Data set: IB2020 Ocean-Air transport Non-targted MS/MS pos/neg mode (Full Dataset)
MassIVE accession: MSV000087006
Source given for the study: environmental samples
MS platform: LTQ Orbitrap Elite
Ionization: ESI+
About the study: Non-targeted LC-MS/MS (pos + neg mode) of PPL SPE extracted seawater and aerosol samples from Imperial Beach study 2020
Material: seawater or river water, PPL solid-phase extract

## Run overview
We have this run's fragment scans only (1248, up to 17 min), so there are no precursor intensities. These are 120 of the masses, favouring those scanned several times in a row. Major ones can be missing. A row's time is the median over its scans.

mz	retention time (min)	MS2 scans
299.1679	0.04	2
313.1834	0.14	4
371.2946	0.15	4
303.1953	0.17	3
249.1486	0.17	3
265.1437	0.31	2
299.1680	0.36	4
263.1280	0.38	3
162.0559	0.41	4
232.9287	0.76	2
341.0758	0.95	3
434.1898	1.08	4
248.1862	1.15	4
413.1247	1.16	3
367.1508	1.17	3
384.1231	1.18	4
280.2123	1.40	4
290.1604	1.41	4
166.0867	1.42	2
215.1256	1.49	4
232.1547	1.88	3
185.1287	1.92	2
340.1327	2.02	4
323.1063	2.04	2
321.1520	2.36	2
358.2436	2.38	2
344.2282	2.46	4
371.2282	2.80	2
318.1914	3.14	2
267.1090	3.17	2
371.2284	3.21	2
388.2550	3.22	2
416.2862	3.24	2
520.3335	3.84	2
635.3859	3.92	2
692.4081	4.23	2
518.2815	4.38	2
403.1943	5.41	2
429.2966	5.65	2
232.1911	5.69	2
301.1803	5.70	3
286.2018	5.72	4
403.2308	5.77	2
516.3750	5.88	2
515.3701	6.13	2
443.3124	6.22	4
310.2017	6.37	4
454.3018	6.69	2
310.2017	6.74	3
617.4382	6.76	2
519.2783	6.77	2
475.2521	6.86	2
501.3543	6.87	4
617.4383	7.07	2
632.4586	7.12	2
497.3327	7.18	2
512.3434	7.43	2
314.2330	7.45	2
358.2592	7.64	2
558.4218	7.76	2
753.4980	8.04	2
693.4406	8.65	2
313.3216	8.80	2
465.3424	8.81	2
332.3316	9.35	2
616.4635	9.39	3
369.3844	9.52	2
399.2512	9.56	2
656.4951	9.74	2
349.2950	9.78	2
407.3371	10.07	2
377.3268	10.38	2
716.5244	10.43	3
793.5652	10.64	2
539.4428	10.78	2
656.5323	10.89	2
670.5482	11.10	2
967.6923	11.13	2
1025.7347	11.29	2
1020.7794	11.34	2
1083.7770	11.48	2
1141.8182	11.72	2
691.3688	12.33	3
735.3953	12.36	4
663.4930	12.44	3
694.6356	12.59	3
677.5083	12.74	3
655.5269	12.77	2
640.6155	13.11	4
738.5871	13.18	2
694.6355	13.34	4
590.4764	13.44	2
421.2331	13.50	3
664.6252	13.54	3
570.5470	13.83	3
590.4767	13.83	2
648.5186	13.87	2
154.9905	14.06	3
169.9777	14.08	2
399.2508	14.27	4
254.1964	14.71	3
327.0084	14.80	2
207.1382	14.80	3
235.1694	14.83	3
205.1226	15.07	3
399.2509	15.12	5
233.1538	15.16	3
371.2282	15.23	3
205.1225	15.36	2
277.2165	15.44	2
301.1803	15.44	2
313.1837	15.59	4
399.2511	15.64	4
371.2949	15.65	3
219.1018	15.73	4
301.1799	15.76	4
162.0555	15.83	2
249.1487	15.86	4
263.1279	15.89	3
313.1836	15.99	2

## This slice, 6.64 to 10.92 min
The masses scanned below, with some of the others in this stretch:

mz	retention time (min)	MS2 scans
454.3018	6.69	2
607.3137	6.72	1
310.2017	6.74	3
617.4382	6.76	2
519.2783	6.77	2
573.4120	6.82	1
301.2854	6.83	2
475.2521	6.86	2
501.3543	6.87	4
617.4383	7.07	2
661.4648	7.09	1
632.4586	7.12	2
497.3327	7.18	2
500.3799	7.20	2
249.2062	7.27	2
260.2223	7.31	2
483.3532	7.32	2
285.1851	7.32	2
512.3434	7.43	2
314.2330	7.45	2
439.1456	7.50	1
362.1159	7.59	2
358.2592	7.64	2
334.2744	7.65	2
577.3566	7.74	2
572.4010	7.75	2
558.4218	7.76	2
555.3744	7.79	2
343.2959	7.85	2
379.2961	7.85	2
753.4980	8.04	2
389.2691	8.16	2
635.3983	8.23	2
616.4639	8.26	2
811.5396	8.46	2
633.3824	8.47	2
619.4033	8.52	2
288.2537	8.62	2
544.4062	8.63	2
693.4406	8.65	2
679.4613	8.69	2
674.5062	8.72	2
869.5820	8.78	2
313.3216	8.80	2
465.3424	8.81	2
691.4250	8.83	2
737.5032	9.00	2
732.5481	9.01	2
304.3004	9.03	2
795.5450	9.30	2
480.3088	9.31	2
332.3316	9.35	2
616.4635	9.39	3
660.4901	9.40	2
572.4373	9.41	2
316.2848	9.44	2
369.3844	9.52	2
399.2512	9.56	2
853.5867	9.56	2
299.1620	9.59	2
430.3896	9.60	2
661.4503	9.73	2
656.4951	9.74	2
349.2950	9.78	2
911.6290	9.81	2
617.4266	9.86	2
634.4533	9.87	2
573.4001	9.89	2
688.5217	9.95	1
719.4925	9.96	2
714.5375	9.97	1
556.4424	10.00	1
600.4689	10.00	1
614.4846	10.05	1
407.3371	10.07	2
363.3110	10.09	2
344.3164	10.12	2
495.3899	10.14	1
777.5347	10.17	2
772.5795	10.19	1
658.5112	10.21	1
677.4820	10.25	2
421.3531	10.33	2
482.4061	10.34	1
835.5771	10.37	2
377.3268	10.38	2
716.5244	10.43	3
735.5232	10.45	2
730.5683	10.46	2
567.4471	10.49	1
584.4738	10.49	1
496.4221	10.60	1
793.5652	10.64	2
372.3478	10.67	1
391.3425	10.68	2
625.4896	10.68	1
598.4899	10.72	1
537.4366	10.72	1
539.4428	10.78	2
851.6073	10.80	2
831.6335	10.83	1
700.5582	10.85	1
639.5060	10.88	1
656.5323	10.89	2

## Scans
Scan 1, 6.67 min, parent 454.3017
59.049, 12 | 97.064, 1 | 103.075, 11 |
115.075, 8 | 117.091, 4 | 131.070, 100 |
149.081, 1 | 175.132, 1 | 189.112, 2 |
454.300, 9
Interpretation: Ion formula probably C21H44NO9+.
Peak formulas, by exact mass:
  59.049 C3H7O+
  103.075 C5H11O2+
  115.075 C6H11O2+
  131.070 C6H11O3+
  454.300 C21H44NO9+ precursor

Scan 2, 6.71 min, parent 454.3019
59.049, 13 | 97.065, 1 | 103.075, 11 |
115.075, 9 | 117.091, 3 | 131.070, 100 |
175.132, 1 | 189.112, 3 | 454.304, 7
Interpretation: Ion formula probably C21H44NO9+.
Peak formulas, by exact mass:
  59.049 C3H7O+
  103.075 C5H11O2+
  115.075 C6H11O2+
  131.070 C6H11O3+
  454.304 C21H44NO9+ precursor

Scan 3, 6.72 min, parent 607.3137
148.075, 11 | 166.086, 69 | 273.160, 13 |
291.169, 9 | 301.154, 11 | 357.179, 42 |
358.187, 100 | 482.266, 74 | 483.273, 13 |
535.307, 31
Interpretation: Ion formula probably C33H43N4O7+. Class: Tetrapyrroles and derivatives. This scan alone may not settle the call.
Peak formulas, by exact mass:
  148.075 C9H10NO+
  166.086 C9H12NO2+
  273.160 C16H21N2O2+
  291.169 C16H23N2O3+
  301.154 C17H21N2O3+
  357.179 C20H25N2O4+
  358.187 C20H26N2O4+•

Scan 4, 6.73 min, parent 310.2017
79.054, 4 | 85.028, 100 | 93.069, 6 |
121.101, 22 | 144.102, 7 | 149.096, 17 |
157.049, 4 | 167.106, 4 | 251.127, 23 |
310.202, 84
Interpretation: Fragments are those of a acylcarnitine. Mass fits CAR 10:3, C17H27NO4, as [M+H]+.
Peak formulas, by exact mass:
  85.028 C4H5O2+
  93.069 C7H9+
  121.101 C9H13+
  144.102 C7H14NO2+
  149.096 C10H13O+
  157.049 C7H9O4+
  167.106 C10H15O2+
  251.127 C14H19O4+
  310.202 C17H28NO4+ precursor

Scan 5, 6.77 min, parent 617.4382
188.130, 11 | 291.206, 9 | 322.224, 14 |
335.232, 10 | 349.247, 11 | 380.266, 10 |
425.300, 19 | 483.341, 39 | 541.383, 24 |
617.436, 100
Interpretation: No confident match or formula.

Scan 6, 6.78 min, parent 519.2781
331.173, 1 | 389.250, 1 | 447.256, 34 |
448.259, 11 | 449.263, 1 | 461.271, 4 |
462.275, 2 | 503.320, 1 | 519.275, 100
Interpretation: Likely formula C23H44O11 ([M+Na]+, ion C23H44NaO11+). Another ion of the same compound would help confirm this.
Peak formulas, by exact mass:
  447.256 C20H40NaO9+
  461.271 C21H42NaO9+
  519.275 C23H44NaO11+ precursor

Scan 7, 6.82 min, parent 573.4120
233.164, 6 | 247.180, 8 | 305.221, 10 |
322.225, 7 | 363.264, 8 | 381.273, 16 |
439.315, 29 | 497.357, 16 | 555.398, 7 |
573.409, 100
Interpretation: Mass differences fit H2O to 555.398.

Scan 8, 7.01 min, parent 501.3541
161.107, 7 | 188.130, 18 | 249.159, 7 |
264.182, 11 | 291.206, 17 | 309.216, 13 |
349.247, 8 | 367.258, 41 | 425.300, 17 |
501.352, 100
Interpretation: Ranked ion formulas (unconfirmed): C26H49N2O7+ 0.89. Assuming C26H49N2O7+: fragment formulas: 425.300 C23H41N2O5+, 367.258 C20H35N2O4+, 309.216 C17H29N2O3+, 249.159 C14H21N2O2+, 161.107 C10H13N2+.

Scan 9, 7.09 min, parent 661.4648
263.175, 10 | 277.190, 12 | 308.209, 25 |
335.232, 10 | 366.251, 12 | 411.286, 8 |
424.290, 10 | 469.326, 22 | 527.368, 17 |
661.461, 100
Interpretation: No confident match or formula.

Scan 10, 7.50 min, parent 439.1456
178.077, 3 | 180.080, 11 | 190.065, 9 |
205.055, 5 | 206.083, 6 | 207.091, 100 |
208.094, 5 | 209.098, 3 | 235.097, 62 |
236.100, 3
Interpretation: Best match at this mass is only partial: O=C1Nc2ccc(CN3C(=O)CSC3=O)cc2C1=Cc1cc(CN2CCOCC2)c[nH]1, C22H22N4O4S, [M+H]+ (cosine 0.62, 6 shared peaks).

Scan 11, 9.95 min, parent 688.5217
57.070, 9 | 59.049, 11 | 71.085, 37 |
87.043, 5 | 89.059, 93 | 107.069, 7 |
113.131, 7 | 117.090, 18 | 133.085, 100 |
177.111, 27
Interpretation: Tentatively CCCCCCCCCCCCOCCOCCOCCOCCOCCOCCOCCOCCOCCOCCOCCO or a related isomer (C34H70O12, [M+NH4]+).
Peak formulas, by exact mass:
  57.070 C4H9+
  59.049 C3H7O+
  71.085 C5H11+
  87.043 C4H7O2+
  89.059 C4H9O2+
  107.069 C4H11O3+
  113.131 C8H17+
  117.090 C6H13O2+
  133.085 C6H13O3+
  177.111 C8H17O4+

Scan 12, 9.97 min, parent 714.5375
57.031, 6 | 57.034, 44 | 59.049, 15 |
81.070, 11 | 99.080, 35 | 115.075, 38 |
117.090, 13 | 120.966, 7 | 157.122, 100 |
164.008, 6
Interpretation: Fragments with one fitting formula: 157.122 C9H17O2+, 117.090 C6H13O2+, 115.075 C6H11O2+, 99.080 C6H11O+, 81.070 C6H9+, 59.049 C3H7O+, 57.034 C3H5O+.

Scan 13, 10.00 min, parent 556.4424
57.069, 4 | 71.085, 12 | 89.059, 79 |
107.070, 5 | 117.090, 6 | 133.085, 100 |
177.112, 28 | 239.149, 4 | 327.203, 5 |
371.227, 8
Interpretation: Tentatively Octaethylene glycol monododecyl ether, CCCCCCCCCCCCOCCOCCOCCOCCOCCOCCOCCOCCO or a related isomer (C28H58O9, [M+NH4]+). Class: Organooxygen compounds.
Peak formulas, by exact mass:
  71.085 C5H11+
  89.059 C4H9O2+
  107.070 C4H11O3+
  117.090 C6H13O2+
  133.085 C6H13O3+
  177.112 C8H17O4+
  371.227 C16H35O9+

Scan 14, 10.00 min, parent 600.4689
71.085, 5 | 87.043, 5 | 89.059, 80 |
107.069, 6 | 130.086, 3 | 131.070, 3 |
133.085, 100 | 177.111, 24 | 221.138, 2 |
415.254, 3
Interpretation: Likely Polidocanol, CCCCCCCCCCCCOCCOCCOCCOCCOCCOCCOCCOCCOCCO or a close isomer (C30H62O10, [M+NH4]+).
Peak formulas, by exact mass:
  71.085 C5H11+
  87.043 C4H7O2+
  89.059 C4H9O2+
  107.069 C4H11O3+
  133.085 C6H13O3+
  177.111 C8H17O4+

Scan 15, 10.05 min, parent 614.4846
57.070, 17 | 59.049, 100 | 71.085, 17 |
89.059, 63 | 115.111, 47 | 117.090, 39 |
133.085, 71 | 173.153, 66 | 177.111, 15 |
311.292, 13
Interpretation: Tentatively CCCCCCCCCCCCCOCCOCCOCCOCCOCCOCCOCCOCCOCCO or a related isomer (C31H64O10, [M+NH4]+).
Peak formulas, by exact mass:
  57.070 C4H9+
  59.049 C3H7O+
  71.085 C5H11+
  89.059 C4H9O2+
  115.111 C7H15O+
  117.090 C6H13O2+
  133.085 C6H13O3+
  173.153 C10H21O2+
  177.111 C8H17O4+
Structure candidates for C31H64O10 [M+NH4]+, most likely first:
  CCCCCCCCCCCCCOCCOCCOCCOCCOCCOCCOCCOCCOCCO 0.09
  CCCCCCCCCCOCC(C)OCC(C)OCC(C)OCCOCCOCCOCCOCCOCCO 0.07
  CCCCCCCOCC(C)OCC(C)OCC(C)OCC(C)OCC(C)OCC(C)OCCOCCOCCO (in silico) 0.05
  something else 0.79

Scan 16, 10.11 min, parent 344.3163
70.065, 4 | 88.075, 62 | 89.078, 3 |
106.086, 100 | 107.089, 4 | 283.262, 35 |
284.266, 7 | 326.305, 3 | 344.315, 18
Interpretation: Likely N,N-bis(2-hydroxyethyl)hexadecanamide, CCCCCCCCCCCCCCCC(=O)N(CCO)CCO or a close isomer (C20H41NO3, [M+H]+). Class: Fatty Acyls.
Peak formulas, by exact mass:
  88.075 C4H10NO+
  106.086 C4H12NO2+
  283.262 C18H35O2+
  344.315 C20H42NO3+ precursor

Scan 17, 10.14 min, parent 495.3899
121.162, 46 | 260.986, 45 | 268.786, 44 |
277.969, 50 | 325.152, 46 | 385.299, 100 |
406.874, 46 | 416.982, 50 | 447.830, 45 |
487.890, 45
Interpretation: Composition C26H55O8+; not identified further. This scan alone may not settle the call.

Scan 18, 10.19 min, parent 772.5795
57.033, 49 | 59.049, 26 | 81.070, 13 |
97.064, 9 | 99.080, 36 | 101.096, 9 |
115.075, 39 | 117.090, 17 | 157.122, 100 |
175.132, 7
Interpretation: Likely formula C39H78O13 ([M+NH4]+, ion C39H82NO13+).
Peak formulas, by exact mass:
  57.033 C3H5O+
  59.049 C3H7O+
  81.070 C6H9+
  97.064 C6H9O+
  99.080 C6H11O+
  101.096 C6H13O+
  115.075 C6H11O2+
  117.090 C6H13O2+
  157.122 C9H17O2+
  175.132 C9H19O3+
Structure candidates for C39H78O13 [M+NH4]+, most likely first:
  C=CCOCC(C)OCC(C)OCC(C)OCC(C)OCC(C)OCC(C)OCC(C)OCC(C)OCC(C)OCC(C)OCC(C)OCC(C)O (in silico) 0.13
  C=CCOC(C)COC(C)COC(C)COC(C)COC(C)COC(C)COC(C)COC(C)COC(C)COC(C)COC(C)COC(C)CO (in silico) 0.06
  something else 0.81

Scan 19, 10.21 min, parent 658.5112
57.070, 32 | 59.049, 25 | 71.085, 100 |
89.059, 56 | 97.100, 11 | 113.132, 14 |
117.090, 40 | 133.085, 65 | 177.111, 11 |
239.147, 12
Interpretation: Tentatively C13-Alcohol-10-ethoxylate, CCCCCCCCCCCCCOCCOCCOCCOCCOCCOCCOCCOCCOCCOCCO or a related isomer (C33H68O11, [M+NH4]+).
Peak formulas, by exact mass:
  57.070 C4H9+
  59.049 C3H7O+
  71.085 C5H11+
  89.059 C4H9O2+
  97.100 C7H13+
  113.132 C8H17+
  117.090 C6H13O2+
  133.085 C6H13O3+
  177.111 C8H17O4+
  239.147 C10H23O6+
Structure candidates for C33H68O11 [M+NH4]+, most likely first:
  C13-Alcohol-10-ethoxylate, CCCCCCCCCCCCCOCCOCCOCCOCCOCCOCCOCCOCCOCCOCCO 0.20
  CC(C)CCCCCCCCCCOCCOCCOCCOCCOCCOCCOCCOCCOCCOCCO 0.04
  something else 0.76

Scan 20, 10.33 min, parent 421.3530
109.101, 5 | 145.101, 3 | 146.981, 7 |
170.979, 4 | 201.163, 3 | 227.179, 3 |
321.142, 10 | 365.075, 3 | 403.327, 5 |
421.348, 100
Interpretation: Fragments with one fitting formula: 145.101 C11H13+, 109.101 C8H13+.

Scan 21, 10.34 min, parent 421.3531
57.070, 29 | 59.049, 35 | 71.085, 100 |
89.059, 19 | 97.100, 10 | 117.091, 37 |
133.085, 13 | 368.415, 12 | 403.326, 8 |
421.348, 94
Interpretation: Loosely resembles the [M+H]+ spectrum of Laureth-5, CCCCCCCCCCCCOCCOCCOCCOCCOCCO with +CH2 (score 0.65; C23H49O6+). Ranked ion formulas (unconfirmed): C23H49O6+ 0.82. The first would be C23H48O6 as [M+H]+. Assuming C23H49O6+: fragment formulas: 117.091 C6H13O2+, 97.100 C7H13+, 71.085 C5H11+, 59.049 C3H7O+, 57.070 C4H9+.

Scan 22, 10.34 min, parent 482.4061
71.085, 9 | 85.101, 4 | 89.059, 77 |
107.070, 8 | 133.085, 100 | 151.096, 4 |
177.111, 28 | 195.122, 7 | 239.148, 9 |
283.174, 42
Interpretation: Likely formula C25H52O7 ([M+NH4]+, ion C25H56NO7+).
Peak formulas, by exact mass:
  71.085 C5H11+
  85.101 C6H13+
  107.070 C4H11O3+
  151.096 C6H15O4+
  195.122 C8H19O5+
  239.148 C10H23O6+
  283.174 C12H27O7+
Structure candidates for C25H52O7 [M+NH4]+, most likely first:
  CCCCCCCCCCCCCOCCOCCOCCOCCOCCOCCO 0.27
  CCCCCCCCCCCC(C)OCCOCCOCCOCCOCCOCCO (in silico) 0.08
  something else 0.65

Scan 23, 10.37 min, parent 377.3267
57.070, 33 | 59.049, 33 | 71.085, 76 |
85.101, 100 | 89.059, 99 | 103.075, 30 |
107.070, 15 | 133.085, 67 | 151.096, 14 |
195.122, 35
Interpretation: Tentatively 2-[2-[2-(2-tridecoxyethoxy)ethoxy]ethoxy]ethanol, CCCCCCCCCCCCCOCCOCCOCCOCCO or a related isomer (C21H44O5, [M+H]+).
Peak formulas, by exact mass:
  57.070 C4H9+
  59.049 C3H7O+
  71.085 C5H11+
  85.101 C6H13+
  103.075 C5H11O2+
  107.070 C4H11O3+
  151.096 C6H15O4+
  195.122 C8H19O5+
Structure candidates for C21H44O5 [M+H]+, most likely first:
  2-[2-[2-(2-tridecoxyethoxy)ethoxy]ethoxy]ethanol, CCCCCCCCCCCCCOCCOCCOCCOCCO 0.35
  something else 0.65

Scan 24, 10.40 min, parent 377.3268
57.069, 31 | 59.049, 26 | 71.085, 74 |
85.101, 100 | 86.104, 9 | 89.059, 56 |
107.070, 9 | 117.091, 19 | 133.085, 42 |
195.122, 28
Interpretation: Tentatively 2-[2-[2-(2-tridecoxyethoxy)ethoxy]ethoxy]ethanol, CCCCCCCCCCCCCOCCOCCOCCOCCO or a related isomer (C21H44O5, [M+H]+). Class: Organooxygen compounds.
Peak formulas, by exact mass:
  57.069 C4H9+
  59.049 C3H7O+
  71.085 C5H11+
  85.101 C6H13+
  107.070 C4H11O3+
  117.091 C6H13O2+
  195.122 C8H19O5+
Structure candidates for C21H44O5 [M+H]+, most likely first:
  2-[2-[2-(2-tridecoxyethoxy)ethoxy]ethoxy]ethanol, CCCCCCCCCCCCCOCCOCCOCCOCCO 0.35
  something else 0.65

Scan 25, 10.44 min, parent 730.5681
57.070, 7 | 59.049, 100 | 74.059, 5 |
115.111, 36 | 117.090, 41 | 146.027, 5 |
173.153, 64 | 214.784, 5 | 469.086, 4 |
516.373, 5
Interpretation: Likely formula C37H76O12 ([M+NH4]+, ion C37H80NO12+). Class: Organooxygen compounds.
Peak formulas, by exact mass:
  57.070 C4H9+
  59.049 C3H7O+
  115.111 C7H15O+
  117.090 C6H13O2+
  173.153 C10H21O2+
Structure candidates for C37H76O12 [M+NH4]+, most likely first:
  CCCCOCC(C)OCC(C)OCC(C)OCC(C)OCC(C)OCC(C)OCC(C)OCC(C)OCC(C)OCC(C)OCC(C)O 0.35
  CCCCOC(C)COC(C)COC(C)COC(C)COC(C)COC(C)COC(C)COC(C)COC(C)COC(C)COC(C)CO 0.20
  CCCCOCCCOCCCOCCCOCCCOCCCOCCCOCCCOCCCOCCCOCCCOCCCO 0.03
  something else 0.42

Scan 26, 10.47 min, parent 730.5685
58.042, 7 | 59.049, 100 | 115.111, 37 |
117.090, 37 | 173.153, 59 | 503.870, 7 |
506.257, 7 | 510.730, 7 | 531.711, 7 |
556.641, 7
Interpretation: Likely formula C37H76O12 ([M+NH4]+, ion C37H80NO12+).
Peak formulas, by exact mass:
  59.049 C3H7O+
  115.111 C7H15O+
  117.090 C6H13O2+
  173.153 C10H21O2+
Structure candidates for C37H76O12 [M+NH4]+, most likely first:
  CCCCOCC(C)OCC(C)OCC(C)OCC(C)OCC(C)OCC(C)OCC(C)OCC(C)OCC(C)OCC(C)OCC(C)O 0.35
  CCCCOC(C)COC(C)COC(C)COC(C)COC(C)COC(C)COC(C)COC(C)COC(C)COC(C)COC(C)CO 0.20
  CCCCOCCCOCCCOCCCOCCCOCCCOCCCOCCCOCCCOCCCOCCCOCCCO 0.03
  something else 0.42

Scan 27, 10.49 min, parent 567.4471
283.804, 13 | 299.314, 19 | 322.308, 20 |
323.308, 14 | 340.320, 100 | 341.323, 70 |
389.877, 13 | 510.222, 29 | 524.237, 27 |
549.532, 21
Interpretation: Composition C30H63O9+; not identified further. This scan alone may not settle the call.

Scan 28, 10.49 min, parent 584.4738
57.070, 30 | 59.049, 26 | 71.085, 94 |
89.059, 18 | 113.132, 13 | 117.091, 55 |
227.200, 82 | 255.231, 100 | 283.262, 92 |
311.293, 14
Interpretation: Ion formula probably C30H66NO9+.
Peak formulas, by exact mass:
  57.070 C4H9+
  59.049 C3H7O+
  71.085 C5H11+
  89.059 C4H9O2+
  113.132 C8H17+
  117.091 C6H13O2+
  227.200 C14H27O2+
  255.231 C16H31O2+
  283.262 C18H35O2+
  311.293 C20H39O2+

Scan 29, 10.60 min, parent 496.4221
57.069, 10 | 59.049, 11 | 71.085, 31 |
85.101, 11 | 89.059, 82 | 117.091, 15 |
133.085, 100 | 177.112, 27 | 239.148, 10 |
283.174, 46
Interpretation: Likely formula C26H54O7 ([M+NH4]+, ion C26H58NO7+).
Peak formulas, by exact mass:
  57.069 C4H9+
  59.049 C3H7O+
  71.085 C5H11+
  85.101 C6H13+
  117.091 C6H13O2+
  239.148 C10H23O6+
  283.174 C12H27O7+

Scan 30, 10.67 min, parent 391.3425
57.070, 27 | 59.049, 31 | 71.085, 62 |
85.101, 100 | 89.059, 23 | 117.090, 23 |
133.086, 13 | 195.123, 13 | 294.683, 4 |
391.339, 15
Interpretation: Tentatively CCCCCCCCCCOCC(C)OCC(C)OCC(C)OCC(C)O or a related isomer (C22H46O5, [M+H]+). Class: Organooxygen compounds.
Peak formulas, by exact mass:
  57.070 C4H9+
  59.049 C3H7O+
  71.085 C5H11+
  85.101 C6H13+
  117.090 C6H13O2+
  195.123 C8H19O5+
  391.339 C22H47O5+ precursor

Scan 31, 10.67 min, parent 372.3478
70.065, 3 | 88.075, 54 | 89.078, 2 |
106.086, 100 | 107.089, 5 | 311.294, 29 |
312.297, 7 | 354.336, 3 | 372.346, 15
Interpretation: Likely N,N-bis(2-hydroxyethyl)octadecanamide, CCCCCCCCCCCCCCCCCC(=O)N(CCO)CCO or a close isomer (C22H45NO3, [M+H]+).
Peak formulas, by exact mass:
  88.075 C4H10NO+
  106.086 C4H12NO2+
  311.294 C20H39O2+
  372.346 C22H46NO3+ precursor

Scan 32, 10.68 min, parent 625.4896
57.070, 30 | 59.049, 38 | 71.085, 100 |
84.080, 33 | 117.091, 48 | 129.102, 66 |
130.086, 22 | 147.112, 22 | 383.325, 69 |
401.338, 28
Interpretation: Ion formula probably C34H65N4O6+.
Peak formulas, by exact mass:
  57.070 C4H9+
  59.049 C3H7O+
  71.085 C5H11+
  84.080 C5H10N+
  117.091 C6H13O2+
  129.102 C6H13N2O+
  130.086 C6H12NO2+
  147.112 C6H15N2O2+
  383.325 C22H43N2O3+
  401.338 C25H43N3O+•

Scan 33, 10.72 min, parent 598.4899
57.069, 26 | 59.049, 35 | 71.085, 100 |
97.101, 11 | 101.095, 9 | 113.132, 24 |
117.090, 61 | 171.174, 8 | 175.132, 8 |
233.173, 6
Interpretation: Likely formula C31H64O9 ([M+NH4]+, ion C31H68NO9+). Class: Organooxygen compounds.
Peak formulas, by exact mass:
  57.069 C4H9+
  59.049 C3H7O+
  71.085 C5H11+
  97.101 C7H13+
  101.095 C6H13O+
  113.132 C8H17+
  117.090 C6H13O2+
  171.174 C11H23O+
  175.132 C9H19O3+

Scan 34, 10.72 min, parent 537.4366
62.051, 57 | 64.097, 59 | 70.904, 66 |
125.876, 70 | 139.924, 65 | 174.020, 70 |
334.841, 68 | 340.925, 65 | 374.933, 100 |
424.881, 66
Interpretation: Ion formula probably C29H61O8+. This scan alone may not settle the call.

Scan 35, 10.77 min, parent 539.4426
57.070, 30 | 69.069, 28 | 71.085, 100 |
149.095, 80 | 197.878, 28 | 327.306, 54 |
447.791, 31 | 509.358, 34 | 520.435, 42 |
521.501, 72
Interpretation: Ion formula probably C29H61O8+. The selected precursor is its M+2 isotope peak.

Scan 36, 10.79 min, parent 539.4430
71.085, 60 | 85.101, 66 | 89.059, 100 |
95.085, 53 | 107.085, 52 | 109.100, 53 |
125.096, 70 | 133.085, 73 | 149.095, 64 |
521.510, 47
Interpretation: Fragments with one fitting formula: 149.095 C10H13O+, 133.085 C6H13O3+, 125.096 C8H13O+, 109.100 C8H13+, 107.085 C8H11+, 95.085 C7H11+, 89.059 C4H9O2+, 85.101 C6H13+, 71.085 C5H11+. Commonly read as 133.085 (polyethylene glycol unit), 89.059 (polyethylene glycol unit), though other structures fit.

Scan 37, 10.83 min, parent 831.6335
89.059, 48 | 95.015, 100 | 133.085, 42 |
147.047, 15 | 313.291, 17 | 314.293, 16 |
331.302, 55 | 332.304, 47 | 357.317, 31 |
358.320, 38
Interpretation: Fragments with one fitting formula: 133.085 C6H13O3+, 89.059 C4H9O2+. Commonly read as 133.085 (polyethylene glycol unit), 89.059 (polyethylene glycol unit), though other structures fit.

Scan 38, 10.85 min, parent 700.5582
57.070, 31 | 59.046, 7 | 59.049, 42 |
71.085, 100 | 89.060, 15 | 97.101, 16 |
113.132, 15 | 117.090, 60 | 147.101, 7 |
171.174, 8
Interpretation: Ion formula probably C36H78NO11+.
Peak formulas, by exact mass:
  57.070 C4H9+
  59.049 C3H7O+
  71.085 C5H11+
  89.060 C4H9O2+
  97.101 C7H13+
  113.132 C8H17+
  117.090 C6H13O2+
  147.101 C7H15O3+
  171.174 C11H23O+

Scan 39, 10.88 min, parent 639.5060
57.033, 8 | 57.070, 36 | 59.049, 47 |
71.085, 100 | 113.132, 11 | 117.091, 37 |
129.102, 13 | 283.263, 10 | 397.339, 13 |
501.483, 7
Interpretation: Fragments with one fitting formula: 129.102 C6H13N2O+, 117.091 C6H13O2+, 113.132 C8H17+, 71.085 C5H11+, 59.049 C3H7O+, 57.070 C4H9+, 57.033 C3H5O+.

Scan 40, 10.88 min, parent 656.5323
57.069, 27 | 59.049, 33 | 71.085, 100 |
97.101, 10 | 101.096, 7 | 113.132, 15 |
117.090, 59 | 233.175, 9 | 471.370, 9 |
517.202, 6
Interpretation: Likely formula C34H70O10 ([M+NH4]+, ion C34H74NO10+). Class: Organooxygen compounds.
Peak formulas, by exact mass:
  57.069 C4H9+
  59.049 C3H7O+
  71.085 C5H11+
  97.101 C7H13+
  101.096 C6H13O+
  113.132 C8H17+
  117.090 C6H13O2+

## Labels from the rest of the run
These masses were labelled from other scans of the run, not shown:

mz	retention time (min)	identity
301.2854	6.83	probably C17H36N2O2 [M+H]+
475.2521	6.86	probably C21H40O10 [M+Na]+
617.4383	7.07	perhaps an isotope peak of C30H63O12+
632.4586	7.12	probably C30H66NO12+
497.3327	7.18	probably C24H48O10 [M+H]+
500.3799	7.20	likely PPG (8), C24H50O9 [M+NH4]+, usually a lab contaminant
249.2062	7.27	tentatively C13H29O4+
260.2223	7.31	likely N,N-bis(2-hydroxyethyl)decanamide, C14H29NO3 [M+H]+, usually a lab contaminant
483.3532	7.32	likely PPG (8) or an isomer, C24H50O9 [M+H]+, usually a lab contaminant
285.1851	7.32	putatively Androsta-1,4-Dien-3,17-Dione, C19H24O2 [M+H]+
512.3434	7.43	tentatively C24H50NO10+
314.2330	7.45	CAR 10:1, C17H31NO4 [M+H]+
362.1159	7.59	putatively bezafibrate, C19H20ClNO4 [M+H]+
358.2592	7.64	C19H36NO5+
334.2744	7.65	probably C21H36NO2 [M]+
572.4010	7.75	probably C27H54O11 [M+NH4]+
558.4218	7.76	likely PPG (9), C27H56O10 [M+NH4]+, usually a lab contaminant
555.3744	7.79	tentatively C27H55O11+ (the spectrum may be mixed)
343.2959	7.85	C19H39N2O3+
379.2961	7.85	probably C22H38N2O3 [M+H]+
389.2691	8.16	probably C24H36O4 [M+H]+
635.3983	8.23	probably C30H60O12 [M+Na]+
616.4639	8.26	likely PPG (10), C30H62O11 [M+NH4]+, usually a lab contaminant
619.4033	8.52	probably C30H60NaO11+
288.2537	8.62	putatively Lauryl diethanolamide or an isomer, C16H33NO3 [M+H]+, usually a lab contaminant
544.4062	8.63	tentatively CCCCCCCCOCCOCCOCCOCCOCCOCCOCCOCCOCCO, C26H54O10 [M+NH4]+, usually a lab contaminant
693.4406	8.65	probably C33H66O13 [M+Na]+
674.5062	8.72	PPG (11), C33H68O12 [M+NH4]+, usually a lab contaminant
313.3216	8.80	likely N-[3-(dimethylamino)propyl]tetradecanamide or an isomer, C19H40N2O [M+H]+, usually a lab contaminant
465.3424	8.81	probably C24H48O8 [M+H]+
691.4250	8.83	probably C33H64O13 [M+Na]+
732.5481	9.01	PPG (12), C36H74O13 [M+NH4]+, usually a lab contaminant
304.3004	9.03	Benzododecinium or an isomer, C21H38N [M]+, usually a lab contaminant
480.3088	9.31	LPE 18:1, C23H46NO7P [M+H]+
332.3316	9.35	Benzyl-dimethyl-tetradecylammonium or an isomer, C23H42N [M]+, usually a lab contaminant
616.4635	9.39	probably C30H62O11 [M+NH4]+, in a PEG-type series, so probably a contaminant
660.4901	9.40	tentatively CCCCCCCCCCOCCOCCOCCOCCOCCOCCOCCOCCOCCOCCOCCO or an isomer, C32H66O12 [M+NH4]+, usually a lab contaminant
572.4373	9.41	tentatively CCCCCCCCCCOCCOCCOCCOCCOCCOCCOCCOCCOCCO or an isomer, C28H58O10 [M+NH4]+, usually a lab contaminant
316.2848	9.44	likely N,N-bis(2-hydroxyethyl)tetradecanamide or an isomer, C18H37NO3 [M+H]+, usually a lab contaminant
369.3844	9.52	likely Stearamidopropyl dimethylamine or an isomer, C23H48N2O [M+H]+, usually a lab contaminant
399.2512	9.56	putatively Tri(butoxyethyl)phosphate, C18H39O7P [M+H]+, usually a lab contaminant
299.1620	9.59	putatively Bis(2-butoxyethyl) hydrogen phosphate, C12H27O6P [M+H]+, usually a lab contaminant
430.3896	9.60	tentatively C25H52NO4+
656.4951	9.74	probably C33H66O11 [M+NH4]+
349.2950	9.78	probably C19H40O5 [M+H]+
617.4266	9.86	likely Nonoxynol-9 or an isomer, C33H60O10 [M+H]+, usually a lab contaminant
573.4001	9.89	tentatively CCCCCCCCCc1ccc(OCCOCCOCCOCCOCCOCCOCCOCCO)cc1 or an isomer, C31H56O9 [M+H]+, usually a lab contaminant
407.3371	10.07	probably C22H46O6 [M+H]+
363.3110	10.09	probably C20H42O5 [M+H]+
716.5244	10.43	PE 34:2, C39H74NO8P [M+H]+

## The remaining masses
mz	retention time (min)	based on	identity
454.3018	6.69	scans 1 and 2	tentatively C21H44NO9+
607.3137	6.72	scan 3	tentatively C33H43N4O7+
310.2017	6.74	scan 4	CAR 10:3, C17H27NO4 [M+H]+
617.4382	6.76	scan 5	unassigned
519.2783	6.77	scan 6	probably C23H44O11 [M+Na]+
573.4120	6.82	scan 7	unassigned
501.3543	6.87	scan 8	unassigned
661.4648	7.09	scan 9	unassigned
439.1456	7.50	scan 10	unassigned
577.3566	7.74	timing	probably [M+Na]+ of the molecule that gives 572.4010 (C27H54O11)
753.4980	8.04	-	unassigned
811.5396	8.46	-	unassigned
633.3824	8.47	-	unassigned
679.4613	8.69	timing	probably [M+Na]+ of the molecule that gives 674.5062 (PPG (11)), usually a lab contaminant
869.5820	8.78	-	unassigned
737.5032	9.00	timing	probably [M+Na]+ of the molecule that gives 732.5481 (PPG (12)), usually a lab contaminant
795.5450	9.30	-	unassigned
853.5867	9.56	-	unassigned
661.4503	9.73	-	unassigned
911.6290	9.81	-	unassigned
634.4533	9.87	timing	probably [M+NH4]+ of the molecule that gives 617.4266 (likely Nonoxynol-9 or an isomer), usually a lab contaminant
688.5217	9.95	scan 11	tentatively CCCCCCCCCCCCOCCOCCOCCOCCOCCOCCOCCOCCOCCOCCOCCO or an isomer, C34H70O12 [M+NH4]+, usually a lab contaminant
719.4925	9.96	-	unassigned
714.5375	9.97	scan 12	unassigned
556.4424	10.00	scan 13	tentatively Octaethylene glycol monododecyl ether or an isomer, C28H58O9 [M+NH4]+, usually a lab contaminant
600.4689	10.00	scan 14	likely Polidocanol or an isomer, C30H62O10 [M+NH4]+, usually a lab contaminant
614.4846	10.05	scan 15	tentatively CCCCCCCCCCCCCOCCOCCOCCOCCOCCOCCOCCOCCOCCO or an isomer, C31H64O10 [M+NH4]+, usually a lab contaminant
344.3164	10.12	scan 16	likely N,N-bis(2-hydroxyethyl)hexadecanamide or an isomer, C20H41NO3 [M+H]+, usually a lab contaminant
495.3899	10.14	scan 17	probably C26H55O8+
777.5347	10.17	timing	probably [M+Na]+ of the molecule that gives 772.5795 (C39H78O13)
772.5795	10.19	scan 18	probably C39H78O13 [M+NH4]+
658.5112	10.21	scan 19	tentatively C13-Alcohol-10-ethoxylate or an isomer, C33H68O11 [M+NH4]+, usually a lab contaminant
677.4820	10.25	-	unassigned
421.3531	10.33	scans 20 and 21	unassigned
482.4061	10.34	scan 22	probably C25H52O7 [M+NH4]+
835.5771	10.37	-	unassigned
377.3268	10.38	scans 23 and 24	tentatively 2-[2-[2-(2-tridecoxyethoxy)ethoxy]ethoxy]ethanol or an isomer, C21H44O5 [M+H]+, usually a lab contaminant
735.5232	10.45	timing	probably [M+Na]+ of the molecule that gives 730.5683 (C37H76O12)
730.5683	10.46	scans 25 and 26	probably C37H76O12 [M+NH4]+
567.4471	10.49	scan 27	probably C30H63O9+
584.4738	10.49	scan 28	tentatively C30H66NO9+
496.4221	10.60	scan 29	probably C26H54O7 [M+NH4]+
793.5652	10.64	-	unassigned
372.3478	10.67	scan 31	likely N,N-bis(2-hydroxyethyl)octadecanamide or an isomer, C22H45NO3 [M+H]+, usually a lab contaminant
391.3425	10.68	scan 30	tentatively CCCCCCCCCCOCC(C)OCC(C)OCC(C)OCC(C)O or an isomer, C22H46O5 [M+H]+, usually a lab contaminant
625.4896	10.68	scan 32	tentatively C34H65N4O6+
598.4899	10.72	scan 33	probably C31H64O9 [M+NH4]+
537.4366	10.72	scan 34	tentatively C29H61O8+
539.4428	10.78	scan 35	perhaps an isotope peak of C29H61O8+
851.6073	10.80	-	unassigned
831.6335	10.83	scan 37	unassigned
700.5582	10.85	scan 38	tentatively C36H78NO11+
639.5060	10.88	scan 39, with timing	probably [M+H]+ of the molecule that gives 656.5323 (C34H70O10)
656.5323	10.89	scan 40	probably C34H70O10 [M+NH4]+

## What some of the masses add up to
- At 7.75 min, 2 masses probably come from one molecule, C27H54O11: 572.4010 [M+NH4]+ and 577.3566 [M+Na]+.
- At 8.72 min, 2 masses probably come from one molecule, PPG (11) (C33H68O12), usually a lab contaminant: 674.5062 [M+NH4]+ and 679.4613 [M+Na]+.
- At 9.01 min, 2 masses probably come from one molecule, PPG (12) (C36H74O13), usually a lab contaminant: 732.5481 [M+NH4]+ and 737.5032 [M+Na]+.
- At 9.86 min, 2 masses probably come from one molecule, likely Nonoxynol-9 or an isomer (C33H60O10), usually a lab contaminant: 617.4266 [M+H]+ and 634.4533 [M+NH4]+.
- At 10.19 min, 2 masses probably come from one molecule, C39H78O13: 772.5795 [M+NH4]+ and 777.5347 [M+Na]+.
- At 10.46 min, 2 masses probably come from one molecule, C37H76O12: 730.5683 [M+NH4]+ and 735.5232 [M+Na]+.
- At 10.89 min, 2 masses probably come from one molecule, C34H70O10: 656.5323 [M+NH4]+ and 639.5060 [M+H]+.